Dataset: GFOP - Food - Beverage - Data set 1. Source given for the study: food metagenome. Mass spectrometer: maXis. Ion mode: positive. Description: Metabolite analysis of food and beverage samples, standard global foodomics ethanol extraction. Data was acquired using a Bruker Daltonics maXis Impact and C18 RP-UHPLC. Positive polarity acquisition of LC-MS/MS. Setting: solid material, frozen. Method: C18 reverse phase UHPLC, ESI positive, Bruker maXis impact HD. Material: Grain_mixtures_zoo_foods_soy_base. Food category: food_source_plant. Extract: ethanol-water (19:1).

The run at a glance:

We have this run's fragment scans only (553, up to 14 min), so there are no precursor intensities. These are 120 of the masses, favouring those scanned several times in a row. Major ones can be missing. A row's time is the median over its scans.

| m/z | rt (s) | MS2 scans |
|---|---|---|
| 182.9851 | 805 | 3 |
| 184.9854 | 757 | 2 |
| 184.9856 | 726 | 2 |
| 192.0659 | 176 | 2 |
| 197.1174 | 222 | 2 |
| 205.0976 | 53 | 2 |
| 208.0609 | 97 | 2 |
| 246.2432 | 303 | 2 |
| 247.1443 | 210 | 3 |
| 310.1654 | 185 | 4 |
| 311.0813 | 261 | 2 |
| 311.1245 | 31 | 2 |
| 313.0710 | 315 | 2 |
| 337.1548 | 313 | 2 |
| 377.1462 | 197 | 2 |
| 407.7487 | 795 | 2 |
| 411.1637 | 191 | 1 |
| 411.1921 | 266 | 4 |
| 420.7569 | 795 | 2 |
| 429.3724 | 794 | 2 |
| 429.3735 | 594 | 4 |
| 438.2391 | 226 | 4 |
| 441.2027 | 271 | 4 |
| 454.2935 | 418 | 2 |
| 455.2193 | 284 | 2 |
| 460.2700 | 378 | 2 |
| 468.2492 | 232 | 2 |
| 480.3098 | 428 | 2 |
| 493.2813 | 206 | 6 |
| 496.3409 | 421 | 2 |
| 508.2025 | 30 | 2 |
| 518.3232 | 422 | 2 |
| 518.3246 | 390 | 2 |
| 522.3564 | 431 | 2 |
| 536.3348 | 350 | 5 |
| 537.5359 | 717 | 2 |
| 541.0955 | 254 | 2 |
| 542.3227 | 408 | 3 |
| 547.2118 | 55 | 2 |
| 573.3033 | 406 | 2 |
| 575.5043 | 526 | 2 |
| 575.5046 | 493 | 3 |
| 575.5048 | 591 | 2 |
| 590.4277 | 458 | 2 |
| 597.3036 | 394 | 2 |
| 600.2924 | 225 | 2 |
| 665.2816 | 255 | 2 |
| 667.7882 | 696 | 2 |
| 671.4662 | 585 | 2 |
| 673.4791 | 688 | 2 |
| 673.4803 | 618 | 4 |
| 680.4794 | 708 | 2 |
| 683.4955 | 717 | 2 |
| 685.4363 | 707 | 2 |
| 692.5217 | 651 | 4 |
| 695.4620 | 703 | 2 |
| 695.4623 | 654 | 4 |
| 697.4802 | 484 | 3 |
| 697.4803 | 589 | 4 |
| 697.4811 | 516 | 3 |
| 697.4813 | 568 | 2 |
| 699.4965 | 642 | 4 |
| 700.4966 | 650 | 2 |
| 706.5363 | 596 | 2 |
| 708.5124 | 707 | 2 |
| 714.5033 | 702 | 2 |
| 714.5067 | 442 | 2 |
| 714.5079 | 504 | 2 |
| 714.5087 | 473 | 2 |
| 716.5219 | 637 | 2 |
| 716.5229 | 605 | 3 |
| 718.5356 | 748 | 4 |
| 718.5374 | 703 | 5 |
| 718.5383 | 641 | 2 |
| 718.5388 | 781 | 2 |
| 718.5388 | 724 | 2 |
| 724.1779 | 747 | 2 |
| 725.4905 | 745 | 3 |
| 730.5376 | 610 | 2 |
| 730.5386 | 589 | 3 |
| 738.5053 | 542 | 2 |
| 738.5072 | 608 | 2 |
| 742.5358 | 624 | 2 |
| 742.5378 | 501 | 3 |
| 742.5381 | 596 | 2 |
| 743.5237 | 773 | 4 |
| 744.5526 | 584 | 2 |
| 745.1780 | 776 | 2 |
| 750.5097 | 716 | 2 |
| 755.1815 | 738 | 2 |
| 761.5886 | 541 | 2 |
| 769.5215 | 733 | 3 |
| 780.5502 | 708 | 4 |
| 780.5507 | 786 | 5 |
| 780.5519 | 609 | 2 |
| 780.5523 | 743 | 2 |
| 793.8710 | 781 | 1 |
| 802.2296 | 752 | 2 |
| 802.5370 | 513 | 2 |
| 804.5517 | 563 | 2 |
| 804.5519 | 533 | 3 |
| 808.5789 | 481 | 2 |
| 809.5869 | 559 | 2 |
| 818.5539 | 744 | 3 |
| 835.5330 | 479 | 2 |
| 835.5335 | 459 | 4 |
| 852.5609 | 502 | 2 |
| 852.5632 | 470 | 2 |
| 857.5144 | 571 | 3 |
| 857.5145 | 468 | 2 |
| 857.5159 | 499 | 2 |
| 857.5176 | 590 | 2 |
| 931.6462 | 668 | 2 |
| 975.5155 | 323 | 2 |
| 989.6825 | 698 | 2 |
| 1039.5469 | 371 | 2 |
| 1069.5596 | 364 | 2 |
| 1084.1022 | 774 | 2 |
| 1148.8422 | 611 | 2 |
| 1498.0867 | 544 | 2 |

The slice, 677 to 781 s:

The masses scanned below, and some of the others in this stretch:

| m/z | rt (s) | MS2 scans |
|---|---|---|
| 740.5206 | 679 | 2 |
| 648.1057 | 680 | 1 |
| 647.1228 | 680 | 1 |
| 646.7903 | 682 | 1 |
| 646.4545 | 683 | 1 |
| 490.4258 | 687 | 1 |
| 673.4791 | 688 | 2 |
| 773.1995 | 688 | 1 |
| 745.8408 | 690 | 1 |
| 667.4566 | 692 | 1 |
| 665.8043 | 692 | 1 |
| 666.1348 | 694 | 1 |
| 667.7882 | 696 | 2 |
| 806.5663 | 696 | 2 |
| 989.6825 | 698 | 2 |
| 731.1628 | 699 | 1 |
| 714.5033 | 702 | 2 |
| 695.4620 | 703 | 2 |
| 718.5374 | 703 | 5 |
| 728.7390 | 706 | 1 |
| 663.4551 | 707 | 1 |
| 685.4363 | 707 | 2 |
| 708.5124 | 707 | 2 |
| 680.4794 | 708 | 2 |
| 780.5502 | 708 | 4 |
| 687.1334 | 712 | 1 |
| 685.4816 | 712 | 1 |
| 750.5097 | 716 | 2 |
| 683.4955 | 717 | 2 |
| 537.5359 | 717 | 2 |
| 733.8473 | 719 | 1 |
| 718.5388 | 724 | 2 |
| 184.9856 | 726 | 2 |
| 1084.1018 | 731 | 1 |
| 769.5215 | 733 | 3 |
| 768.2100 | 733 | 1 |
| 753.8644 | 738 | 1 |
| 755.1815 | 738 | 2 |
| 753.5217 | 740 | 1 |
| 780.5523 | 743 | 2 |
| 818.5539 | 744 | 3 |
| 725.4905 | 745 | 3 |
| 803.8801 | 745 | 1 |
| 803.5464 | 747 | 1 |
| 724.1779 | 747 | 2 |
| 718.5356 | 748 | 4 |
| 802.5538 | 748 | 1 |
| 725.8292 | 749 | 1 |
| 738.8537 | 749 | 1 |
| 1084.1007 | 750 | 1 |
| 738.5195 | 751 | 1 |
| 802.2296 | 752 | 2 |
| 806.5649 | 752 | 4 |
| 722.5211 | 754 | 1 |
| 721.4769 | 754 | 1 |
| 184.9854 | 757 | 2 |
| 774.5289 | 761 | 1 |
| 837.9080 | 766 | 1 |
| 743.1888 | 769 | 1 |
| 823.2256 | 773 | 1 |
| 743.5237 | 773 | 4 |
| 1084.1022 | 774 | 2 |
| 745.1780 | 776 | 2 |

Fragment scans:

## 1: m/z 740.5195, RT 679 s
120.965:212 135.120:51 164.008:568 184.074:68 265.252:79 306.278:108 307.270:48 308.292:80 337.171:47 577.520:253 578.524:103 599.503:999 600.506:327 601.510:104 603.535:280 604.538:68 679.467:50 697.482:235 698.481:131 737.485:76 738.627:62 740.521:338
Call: Ion formula probably C41H75NO8P+. A better scan would help confirm this. Estimated probability 0.80.
Peak assignments: 184.074 C5H15NO4P+ | 265.252 C18H33O+ | 306.278 C20H36NO+ | 577.520 C37H69O4+ | 599.503 C39H67O4+ | 603.535 C39H71O4+ | 679.467 C39H68O7P+ | 697.482 C39H70O8P+ | 740.521 C41H75NO8P+ (precursor)

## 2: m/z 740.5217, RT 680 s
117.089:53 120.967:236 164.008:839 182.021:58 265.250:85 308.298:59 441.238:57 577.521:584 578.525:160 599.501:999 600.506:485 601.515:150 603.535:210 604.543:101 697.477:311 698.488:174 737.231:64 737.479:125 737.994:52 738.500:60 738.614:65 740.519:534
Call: Mass differences fit C2H8NO4P to 599.501. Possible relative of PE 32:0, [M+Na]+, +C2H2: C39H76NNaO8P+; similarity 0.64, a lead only.

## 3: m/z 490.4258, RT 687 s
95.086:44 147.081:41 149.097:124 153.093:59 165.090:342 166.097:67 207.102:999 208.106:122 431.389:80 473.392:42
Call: Likely alpha-TOCHOPHERYL ACETATE, CC(=O)Oc1c(C)c(C)c2c(c1C)CCC(C)(CCCC(C)CCCC(C)CCCC(C)C)O2 or a close isomer (C31H52O3, [M+NH4]+). A better scan would help confirm this. Estimated probability 0.84.
Candidates for C31H52O3 [M+NH4]+, with the chance of each: alpha-TOCHOPHERYL ACETATE, CC(=O)Oc1c(C)c(C)c2c(c1C)CCC(C)(CCCC(C)CCCC(C)CCCC(C)C)O2: 34% | C=C(CCCC(C)CCCC(C)CCCC(C)C)CCc1c(C)c(OC(C)=O)c(C)c(C)c1O: 16% | CCCCCCCCCCCCCCCCC1(C)CCc2c(C)c(OC(C)=O)c(C)c(C)c2O1: 11% | CC(=O)Oc1c(C)c(C)c2c(c1C)CCC(C)(CCCCC(C)CCCC(C)CCC(C)C)O2: 10% | CCC(C)CCCC(C)CCCC(C)CCC1(C)CCc2c(C)c(OC(C)=O)c(C)c(C)c2O1: 4% | other: 25%
Peak assignments: 95.086 C7H11+ | 147.081 C10H11O+ | 207.102 C12H15O3+ | 431.389 C29H51O2+

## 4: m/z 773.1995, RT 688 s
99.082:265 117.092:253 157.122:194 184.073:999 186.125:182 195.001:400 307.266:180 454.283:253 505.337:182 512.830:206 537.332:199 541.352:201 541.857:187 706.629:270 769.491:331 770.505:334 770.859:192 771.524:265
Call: Small ions: 157.122 C9H17O2+, 117.092 C6H13O2+.

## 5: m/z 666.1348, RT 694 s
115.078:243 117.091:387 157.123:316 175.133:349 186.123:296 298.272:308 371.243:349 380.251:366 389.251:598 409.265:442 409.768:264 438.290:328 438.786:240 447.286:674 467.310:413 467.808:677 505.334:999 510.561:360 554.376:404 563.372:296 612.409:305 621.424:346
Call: Small ions: 157.123 C9H17O2+, 117.091 C6H13O2+.

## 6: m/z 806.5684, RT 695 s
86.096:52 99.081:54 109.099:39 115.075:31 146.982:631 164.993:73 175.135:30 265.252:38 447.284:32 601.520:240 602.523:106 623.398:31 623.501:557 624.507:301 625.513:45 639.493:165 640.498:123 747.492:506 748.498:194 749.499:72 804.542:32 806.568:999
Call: Ion formula probably C44H82NNaO8P+. Estimated probability 0.74. Likely class: Glycerophospholipids.
Peak assignments: 86.096 C5H12N+ | 99.081 C6H11O+ | 115.075 C6H11O2+ | 146.982 C2H5NaO4P+ | 164.993 C2H7NaO5P+ | 265.252 C18H33O+ | 447.284 C21H45NaO6P+ | 624.507 C35H72NNaO4P+ | 639.493 C41H68O3P+ | 747.492 C41H73NaO8P+ | 806.568 C44H82NNaO8P+ (precursor)

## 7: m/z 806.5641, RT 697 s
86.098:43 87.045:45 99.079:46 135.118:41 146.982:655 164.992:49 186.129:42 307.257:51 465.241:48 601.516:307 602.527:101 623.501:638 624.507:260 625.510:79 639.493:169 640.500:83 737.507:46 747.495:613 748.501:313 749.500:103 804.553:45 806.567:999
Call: Ion formula probably C44H82NNaO8P+. Estimated probability 0.74. Likely class: Glycerophospholipids.
Peak assignments: 146.982 C2H5NaO4P+ | 164.992 C2H7NaO5P+ | 186.129 C13H16N+ | 601.516 C37H70NaO4+ | 737.507 C40H75NaO8P+ | 747.495 C41H73NaO8P+ | 748.501 C41H74NaO8P+• | 806.567 C44H82NNaO8P+ (precursor)

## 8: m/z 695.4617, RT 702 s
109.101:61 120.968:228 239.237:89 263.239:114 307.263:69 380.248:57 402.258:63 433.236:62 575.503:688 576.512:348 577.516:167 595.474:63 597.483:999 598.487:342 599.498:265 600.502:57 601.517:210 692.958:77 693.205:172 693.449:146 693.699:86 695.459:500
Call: Mass differences fit H3PO4 to 597.483. Small ions: 109.101 C8H13+.

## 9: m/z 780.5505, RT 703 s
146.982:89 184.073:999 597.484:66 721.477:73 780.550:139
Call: Ion formula probably C42H80NNaO8P+. Estimated probability 0.62. Likely class: Glycerophospholipids.
Peak assignments: 146.982 C2H5NaO4P+ | 721.477 C39H71NaO8P+ | 780.550 C42H80NNaO8P+ (precursor)

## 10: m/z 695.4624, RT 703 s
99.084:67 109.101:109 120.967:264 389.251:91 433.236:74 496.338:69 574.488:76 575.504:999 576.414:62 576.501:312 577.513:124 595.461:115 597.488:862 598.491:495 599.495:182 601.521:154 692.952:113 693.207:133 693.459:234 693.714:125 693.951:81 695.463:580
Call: Ion C37H69NaO8P+, likely [M+Na]+ of C37H69O8P; structure open.

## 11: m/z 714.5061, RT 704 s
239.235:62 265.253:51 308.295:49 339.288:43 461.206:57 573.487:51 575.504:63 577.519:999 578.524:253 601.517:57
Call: Ion formula probably C39H73NO8P+. A better scan would help confirm this. Estimated probability 0.75.
Peak assignments: 265.253 C18H33O+ | 308.295 C20H38NO+ | 573.487 C37H65O4+ | 575.504 C37H67O4+ | 577.519 C37H69O4+

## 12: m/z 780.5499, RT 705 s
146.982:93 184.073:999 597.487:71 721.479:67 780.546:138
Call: Ion formula probably C42H80NNaO8P+. Estimated probability 0.62. Likely class: Glycerophospholipids.
Peak assignments: 146.982 C2H5NaO4P+ | 721.479 C39H71NaO8P+ | 780.546 C42H80NNaO8P+ (precursor)

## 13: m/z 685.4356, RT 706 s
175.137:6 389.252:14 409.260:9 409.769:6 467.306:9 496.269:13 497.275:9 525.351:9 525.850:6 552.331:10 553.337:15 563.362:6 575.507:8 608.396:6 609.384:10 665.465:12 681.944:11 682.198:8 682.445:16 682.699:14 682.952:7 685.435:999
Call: Ion formula probably C42H63NaO4P+. Another ion of the same compound would help confirm this.

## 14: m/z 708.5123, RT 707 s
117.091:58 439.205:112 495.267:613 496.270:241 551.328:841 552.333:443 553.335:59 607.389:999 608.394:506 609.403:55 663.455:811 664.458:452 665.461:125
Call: Mass differences fit C2H7N to 663.455. Small ions: 117.091 C6H13O2+. Tentative formulas, best first: C37H76NO7P2+, score 0.10.

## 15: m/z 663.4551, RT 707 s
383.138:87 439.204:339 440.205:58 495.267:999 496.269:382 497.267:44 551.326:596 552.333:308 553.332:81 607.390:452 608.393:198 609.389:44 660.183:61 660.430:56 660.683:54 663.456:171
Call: C42H63O4P, seen as [M+H]+. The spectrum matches Tris(2,4-di-tert-butylphenyl)phosphate, c1(C(C)(C)C)ccc(OP(=O)(Oc2ccc(C(C)(C)C)cc2C(C)(C)C)Oc2ccc(C(C)(C)C)cc2C(C)(C)C)c(C(C)(C)C)c1 (MSI level 2). Compound class: Organic acids and derivatives > Organic phosphoric acids and derivatives.
Peak assignments: 439.204 C26H32O4P+ | 495.267 C30H40O4P+ | 551.326 C34H48O4P+ | 607.390 C38H56O4P+

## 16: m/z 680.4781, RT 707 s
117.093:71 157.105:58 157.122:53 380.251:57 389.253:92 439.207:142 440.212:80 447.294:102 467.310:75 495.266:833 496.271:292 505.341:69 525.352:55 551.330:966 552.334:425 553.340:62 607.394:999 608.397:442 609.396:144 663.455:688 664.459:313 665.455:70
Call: Comes out with scan 15, and the two masses fit one molecule, C42H63O4P, as [M+H]+ there and [M+NH4]+ here. Likely Tris(2,4-di-tert-butylphenyl)phosphate, CC(C)(C)c1ccc(OP(=O)(Oc2ccc(C(C)(C)C)cc2C(C)(C)C)Oc2ccc(C(C)(C)C)cc2C(C)(C)C)c(C(C)(C)C)c1 (C42H63O4P, [M+NH4]+). Estimated probability 0.80. Likely class: Organic phosphoric acids and derivatives.
Candidates for C42H63O4P [M+NH4]+, with the chance of each: Tris(2,4-di-tert-butylphenyl)phosphate, CC(C)(C)c1ccc(OP(=O)(Oc2ccc(C(C)(C)C)cc2C(C)(C)C)Oc2ccc(C(C)(C)C)cc2C(C)(C)C)c(C(C)(C)C)c1: 80% | other: 20%
Peak assignments: 495.266 C30H40O4P+ | 525.352 C33H50O3P+ | 551.330 C34H48O4P+ | 607.394 C38H56O4P+ | 663.455 C42H64O4P+

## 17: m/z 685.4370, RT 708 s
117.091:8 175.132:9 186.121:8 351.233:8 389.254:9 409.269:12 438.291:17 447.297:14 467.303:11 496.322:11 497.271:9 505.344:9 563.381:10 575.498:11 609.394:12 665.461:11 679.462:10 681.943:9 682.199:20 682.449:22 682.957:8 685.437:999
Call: Appears at about the same time as scan 15, and together they fit one molecule, C42H63O4P, as [M+H]+ there and [M+Na]+ here. The ion is then C42H63NaO4P+.

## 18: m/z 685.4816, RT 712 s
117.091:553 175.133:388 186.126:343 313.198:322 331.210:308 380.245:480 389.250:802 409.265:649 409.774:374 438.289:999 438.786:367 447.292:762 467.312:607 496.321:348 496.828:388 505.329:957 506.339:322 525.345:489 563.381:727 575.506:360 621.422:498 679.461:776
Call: Small ions: 117.091 C6H13O2+.

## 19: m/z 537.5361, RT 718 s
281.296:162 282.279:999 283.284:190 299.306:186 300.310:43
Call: Tentatively N-[2-(hexadecanoylamino)ethyl]hexadecanamide, CCCCCCCCCCCCCCCC(=O)NCCNC(=O)CCCCCCCCCCCCCCC or a related isomer (C34H68N2O2, [M+H]+). Estimated probability 0.68. Likely class: Fatty Acyls.
Peak assignments: 281.296 C18H37N2+ | 282.279 C18H36NO+ | 299.306 C18H39N2O+

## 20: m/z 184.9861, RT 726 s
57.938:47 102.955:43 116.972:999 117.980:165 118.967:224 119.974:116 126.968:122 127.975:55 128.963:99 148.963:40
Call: Reads as inorganic or metal-containing ion. Estimated probability 0.80.

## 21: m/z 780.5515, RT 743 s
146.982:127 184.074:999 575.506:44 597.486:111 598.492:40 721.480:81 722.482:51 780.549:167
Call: Ion formula probably C42H80NNaO8P+. Estimated probability 0.62. Likely class: Glycerophospholipids.
Peak assignments: 146.982 C2H5NaO4P+ | 575.506 C37H67O4+ | 721.480 C39H71NaO8P+ | 780.549 C42H80NNaO8P+ (precursor)

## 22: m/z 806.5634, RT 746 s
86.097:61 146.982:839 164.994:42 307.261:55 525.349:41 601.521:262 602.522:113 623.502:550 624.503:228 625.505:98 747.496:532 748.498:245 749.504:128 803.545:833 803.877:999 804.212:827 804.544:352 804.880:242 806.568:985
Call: Ion formula probably C44H82NNaO8P+. A better scan would help confirm this.

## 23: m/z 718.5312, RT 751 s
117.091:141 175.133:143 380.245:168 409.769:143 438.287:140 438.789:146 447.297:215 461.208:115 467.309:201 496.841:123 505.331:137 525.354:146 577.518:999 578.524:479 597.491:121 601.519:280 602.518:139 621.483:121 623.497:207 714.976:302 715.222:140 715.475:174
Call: Ion formula probably C35H76NO13+. This spectrum alone may not be enough to confirm it.

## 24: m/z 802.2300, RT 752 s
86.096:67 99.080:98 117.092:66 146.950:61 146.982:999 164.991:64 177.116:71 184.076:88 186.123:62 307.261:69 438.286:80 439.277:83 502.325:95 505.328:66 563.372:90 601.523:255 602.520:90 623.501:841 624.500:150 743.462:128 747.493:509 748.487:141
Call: Small ions: 86.096 C5H12N+.

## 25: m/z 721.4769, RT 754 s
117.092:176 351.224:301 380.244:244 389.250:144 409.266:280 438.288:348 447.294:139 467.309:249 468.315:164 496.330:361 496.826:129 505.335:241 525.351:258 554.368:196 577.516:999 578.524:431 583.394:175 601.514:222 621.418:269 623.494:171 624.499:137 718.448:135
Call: Ion formula probably C39H71NaO8P+. A better scan would help confirm this.

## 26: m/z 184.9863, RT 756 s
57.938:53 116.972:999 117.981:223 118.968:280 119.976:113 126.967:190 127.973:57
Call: Reads as inorganic or metal-containing ion. Estimated probability 0.80.

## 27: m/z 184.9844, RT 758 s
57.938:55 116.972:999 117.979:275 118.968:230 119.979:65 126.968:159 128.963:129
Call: Reads as inorganic or metal-containing ion. Estimated probability 0.80.

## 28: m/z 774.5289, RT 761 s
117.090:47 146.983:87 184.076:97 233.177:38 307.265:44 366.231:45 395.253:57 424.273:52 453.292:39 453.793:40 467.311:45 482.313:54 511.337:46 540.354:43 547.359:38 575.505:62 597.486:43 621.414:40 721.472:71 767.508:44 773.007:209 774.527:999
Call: Ion formula probably C41H77NO10P+.

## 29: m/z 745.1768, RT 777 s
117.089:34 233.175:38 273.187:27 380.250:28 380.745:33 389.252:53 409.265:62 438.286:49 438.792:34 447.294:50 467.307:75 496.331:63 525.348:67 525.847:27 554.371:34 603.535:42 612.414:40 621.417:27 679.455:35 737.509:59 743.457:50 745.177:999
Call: Unassigned.

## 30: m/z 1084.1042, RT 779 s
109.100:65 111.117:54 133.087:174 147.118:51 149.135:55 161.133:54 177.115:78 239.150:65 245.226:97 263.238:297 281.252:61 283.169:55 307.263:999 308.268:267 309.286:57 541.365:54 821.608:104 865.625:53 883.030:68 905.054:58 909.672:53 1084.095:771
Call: Small ions: 161.133 C12H17+, 133.087 C6H13O3+, 111.117 C8H15+.

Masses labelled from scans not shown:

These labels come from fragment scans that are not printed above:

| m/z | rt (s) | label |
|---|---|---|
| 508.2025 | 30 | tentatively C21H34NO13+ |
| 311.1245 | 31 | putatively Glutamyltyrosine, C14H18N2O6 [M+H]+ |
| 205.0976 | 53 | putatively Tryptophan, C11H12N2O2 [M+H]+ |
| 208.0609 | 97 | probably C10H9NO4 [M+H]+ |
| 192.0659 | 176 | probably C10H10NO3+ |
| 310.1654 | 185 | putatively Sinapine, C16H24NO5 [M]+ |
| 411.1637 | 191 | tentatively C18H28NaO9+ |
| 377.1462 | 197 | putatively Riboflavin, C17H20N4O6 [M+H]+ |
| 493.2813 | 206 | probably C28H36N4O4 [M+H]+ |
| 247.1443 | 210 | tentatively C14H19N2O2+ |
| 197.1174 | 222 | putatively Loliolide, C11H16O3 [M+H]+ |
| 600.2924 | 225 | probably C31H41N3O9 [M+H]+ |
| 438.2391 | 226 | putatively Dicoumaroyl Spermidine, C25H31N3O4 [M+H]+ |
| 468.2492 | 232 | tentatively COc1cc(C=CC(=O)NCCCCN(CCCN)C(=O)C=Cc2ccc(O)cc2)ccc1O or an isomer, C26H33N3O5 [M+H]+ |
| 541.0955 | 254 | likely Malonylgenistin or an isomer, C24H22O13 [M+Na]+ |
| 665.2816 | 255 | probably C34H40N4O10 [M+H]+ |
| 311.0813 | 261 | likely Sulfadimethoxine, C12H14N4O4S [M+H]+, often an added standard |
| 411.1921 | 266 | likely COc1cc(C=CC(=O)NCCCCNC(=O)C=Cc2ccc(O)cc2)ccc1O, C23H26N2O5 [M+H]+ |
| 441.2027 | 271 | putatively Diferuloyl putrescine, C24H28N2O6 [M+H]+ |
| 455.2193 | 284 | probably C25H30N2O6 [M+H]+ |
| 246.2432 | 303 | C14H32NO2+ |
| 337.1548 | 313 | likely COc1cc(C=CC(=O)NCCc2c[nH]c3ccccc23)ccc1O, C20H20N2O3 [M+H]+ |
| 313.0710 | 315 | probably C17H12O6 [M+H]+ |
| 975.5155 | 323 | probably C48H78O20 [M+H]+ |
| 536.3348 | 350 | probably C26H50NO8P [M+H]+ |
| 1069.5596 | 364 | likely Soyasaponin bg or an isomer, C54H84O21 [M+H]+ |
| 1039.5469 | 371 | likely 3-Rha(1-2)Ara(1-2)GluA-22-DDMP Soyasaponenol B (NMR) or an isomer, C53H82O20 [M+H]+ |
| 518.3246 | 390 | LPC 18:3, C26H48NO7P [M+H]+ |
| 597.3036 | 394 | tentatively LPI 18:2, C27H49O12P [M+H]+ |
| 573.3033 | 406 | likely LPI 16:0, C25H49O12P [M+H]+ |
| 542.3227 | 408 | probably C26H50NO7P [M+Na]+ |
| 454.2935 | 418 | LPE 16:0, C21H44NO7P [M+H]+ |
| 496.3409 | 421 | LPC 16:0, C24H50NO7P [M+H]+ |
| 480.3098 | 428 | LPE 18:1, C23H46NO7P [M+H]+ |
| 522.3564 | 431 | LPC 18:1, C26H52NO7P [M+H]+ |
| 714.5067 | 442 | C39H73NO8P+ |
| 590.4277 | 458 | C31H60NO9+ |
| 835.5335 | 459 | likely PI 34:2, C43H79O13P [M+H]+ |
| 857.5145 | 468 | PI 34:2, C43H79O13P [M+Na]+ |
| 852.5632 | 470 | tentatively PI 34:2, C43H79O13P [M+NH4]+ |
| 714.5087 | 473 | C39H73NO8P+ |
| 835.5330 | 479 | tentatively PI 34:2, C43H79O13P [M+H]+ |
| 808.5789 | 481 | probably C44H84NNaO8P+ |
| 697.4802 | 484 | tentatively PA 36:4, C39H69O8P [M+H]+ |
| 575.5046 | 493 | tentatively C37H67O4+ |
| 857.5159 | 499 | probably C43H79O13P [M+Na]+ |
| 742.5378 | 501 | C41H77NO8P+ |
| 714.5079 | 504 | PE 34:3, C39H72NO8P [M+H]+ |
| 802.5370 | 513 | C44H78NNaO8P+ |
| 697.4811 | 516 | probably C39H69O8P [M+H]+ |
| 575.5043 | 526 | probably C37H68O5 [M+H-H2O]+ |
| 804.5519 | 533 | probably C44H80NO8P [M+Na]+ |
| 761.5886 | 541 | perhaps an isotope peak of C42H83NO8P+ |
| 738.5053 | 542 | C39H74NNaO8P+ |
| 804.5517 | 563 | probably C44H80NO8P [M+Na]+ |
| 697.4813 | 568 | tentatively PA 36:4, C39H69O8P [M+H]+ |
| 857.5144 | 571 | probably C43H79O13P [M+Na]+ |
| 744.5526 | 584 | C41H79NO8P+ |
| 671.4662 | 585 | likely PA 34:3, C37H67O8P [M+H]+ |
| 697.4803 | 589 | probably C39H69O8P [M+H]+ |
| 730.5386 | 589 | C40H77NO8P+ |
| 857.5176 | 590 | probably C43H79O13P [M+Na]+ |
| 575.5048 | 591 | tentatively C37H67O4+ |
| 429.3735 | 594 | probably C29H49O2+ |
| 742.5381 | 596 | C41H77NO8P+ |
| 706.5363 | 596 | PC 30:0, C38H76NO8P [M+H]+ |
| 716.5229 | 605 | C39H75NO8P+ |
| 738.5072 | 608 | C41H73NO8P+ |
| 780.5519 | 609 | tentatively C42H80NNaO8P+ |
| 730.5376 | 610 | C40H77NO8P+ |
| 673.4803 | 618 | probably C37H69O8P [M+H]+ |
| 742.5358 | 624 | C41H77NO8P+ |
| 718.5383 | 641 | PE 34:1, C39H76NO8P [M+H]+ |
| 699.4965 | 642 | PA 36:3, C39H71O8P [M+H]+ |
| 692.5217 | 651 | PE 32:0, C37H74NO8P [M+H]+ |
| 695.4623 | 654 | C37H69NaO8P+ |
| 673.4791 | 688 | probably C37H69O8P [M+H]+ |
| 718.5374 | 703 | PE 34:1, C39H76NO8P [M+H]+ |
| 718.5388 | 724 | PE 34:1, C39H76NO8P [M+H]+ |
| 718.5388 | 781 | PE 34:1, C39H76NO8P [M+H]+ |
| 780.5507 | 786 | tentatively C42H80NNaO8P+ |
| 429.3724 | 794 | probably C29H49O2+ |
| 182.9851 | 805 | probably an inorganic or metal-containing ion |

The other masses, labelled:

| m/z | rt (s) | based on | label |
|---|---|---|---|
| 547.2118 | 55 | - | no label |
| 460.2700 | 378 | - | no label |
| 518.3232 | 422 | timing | probably [M+Na]+ of the molecule that gives 496.3409 (LPC 16:0) |
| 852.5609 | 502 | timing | probably [M+NH4]+ of the molecule that gives 857.5159 (C43H79O13P) |
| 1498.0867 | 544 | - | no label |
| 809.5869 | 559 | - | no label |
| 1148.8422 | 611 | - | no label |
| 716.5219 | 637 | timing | probably [M+NH4]+ of the molecule that gives 699.4965 (PA 36:3) |
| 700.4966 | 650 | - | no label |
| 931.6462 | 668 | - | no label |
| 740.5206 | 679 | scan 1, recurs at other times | tentatively C41H75NO8P+ (perhaps background, or a peak's tail) |
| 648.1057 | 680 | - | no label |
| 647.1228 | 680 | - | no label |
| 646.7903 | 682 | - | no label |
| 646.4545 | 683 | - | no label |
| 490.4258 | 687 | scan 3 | likely alpha-TOCHOPHERYL ACETATE or an isomer, C31H52O3 [M+NH4]+ |
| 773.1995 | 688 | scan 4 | no label |
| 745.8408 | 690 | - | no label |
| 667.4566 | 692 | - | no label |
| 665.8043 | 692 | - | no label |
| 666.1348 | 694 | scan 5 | no label |
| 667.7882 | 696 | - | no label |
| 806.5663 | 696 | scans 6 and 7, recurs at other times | tentatively C44H82NNaO8P+ (perhaps background, or a peak's tail) |
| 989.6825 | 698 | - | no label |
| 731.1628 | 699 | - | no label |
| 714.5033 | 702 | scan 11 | tentatively C39H73NO8P+ |
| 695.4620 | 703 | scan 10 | probably C37H69O8P [M+Na]+ |
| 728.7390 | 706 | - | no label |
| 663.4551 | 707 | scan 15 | putatively Tris(2,4-di-tert-butylphenyl)phosphate, C42H63O4P [M+H]+, usually a lab contaminant |
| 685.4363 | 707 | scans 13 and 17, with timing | probably [M+Na]+ of the molecule that gives 663.4551 (putatively Tris(2,4-di-tert-butylphenyl)phosphate), usually a lab contaminant |
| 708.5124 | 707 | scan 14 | no label |
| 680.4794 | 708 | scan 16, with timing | probably [M+NH4]+ of the molecule that gives 663.4551 (putatively Tris(2,4-di-tert-butylphenyl)phosphate), usually a lab contaminant |
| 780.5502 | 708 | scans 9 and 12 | tentatively C42H80NNaO8P+ |
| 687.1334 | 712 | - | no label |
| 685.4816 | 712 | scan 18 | no label |
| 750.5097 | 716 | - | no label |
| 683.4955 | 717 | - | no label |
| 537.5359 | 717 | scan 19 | tentatively N-[2-(hexadecanoylamino)ethyl]hexadecanamide or an isomer, C34H68N2O2 [M+H]+, usually a lab contaminant |
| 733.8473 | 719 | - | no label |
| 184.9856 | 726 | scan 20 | probably an inorganic or metal-containing ion |
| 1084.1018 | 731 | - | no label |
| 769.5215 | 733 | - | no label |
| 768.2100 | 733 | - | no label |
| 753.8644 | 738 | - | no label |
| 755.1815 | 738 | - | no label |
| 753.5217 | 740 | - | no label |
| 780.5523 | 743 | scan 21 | tentatively C42H80NNaO8P+ |
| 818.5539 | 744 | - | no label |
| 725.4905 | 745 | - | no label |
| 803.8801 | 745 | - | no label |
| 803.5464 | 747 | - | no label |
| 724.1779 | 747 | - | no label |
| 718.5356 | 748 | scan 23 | tentatively C35H76NO13+ |
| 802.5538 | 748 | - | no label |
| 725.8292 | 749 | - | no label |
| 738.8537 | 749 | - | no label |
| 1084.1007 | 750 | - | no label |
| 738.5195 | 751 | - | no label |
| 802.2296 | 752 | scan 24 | no label |
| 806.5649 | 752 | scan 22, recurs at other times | tentatively C44H82NNaO8P+ (perhaps background, or a peak's tail) |
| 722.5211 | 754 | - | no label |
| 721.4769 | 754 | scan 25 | tentatively C39H71NaO8P+ |
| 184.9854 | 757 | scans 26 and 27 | probably an inorganic or metal-containing ion |
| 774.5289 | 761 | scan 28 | tentatively C41H77NO10P+ |
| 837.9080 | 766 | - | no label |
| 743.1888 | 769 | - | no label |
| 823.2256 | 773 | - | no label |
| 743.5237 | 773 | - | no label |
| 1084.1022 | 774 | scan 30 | no label |
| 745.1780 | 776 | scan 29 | no label |
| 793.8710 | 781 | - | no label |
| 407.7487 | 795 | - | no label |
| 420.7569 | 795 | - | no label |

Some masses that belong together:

- At 421 s, 2 masses probably come from one molecule, LPC 16:0 (C24H50NO7P): 496.3409 [M+H]+ and 518.3232 [M+Na]+.
- At 499 s, 2 masses probably come from one molecule, C43H79O13P: 857.5159 [M+Na]+ and 852.5609 [M+NH4]+.
- At 642 s, 2 masses probably come from one molecule, PA 36:3 (C39H71O8P): 699.4965 [M+H]+ and 716.5219 [M+NH4]+.
- At 707 s, 3 masses probably come from one molecule, putatively Tris(2,4-di-tert-butylphenyl)phosphate (C42H63O4P), usually a lab contaminant: 663.4551 [M+H]+, 685.4363 [M+Na]+ and 680.4794 [M+NH4]+.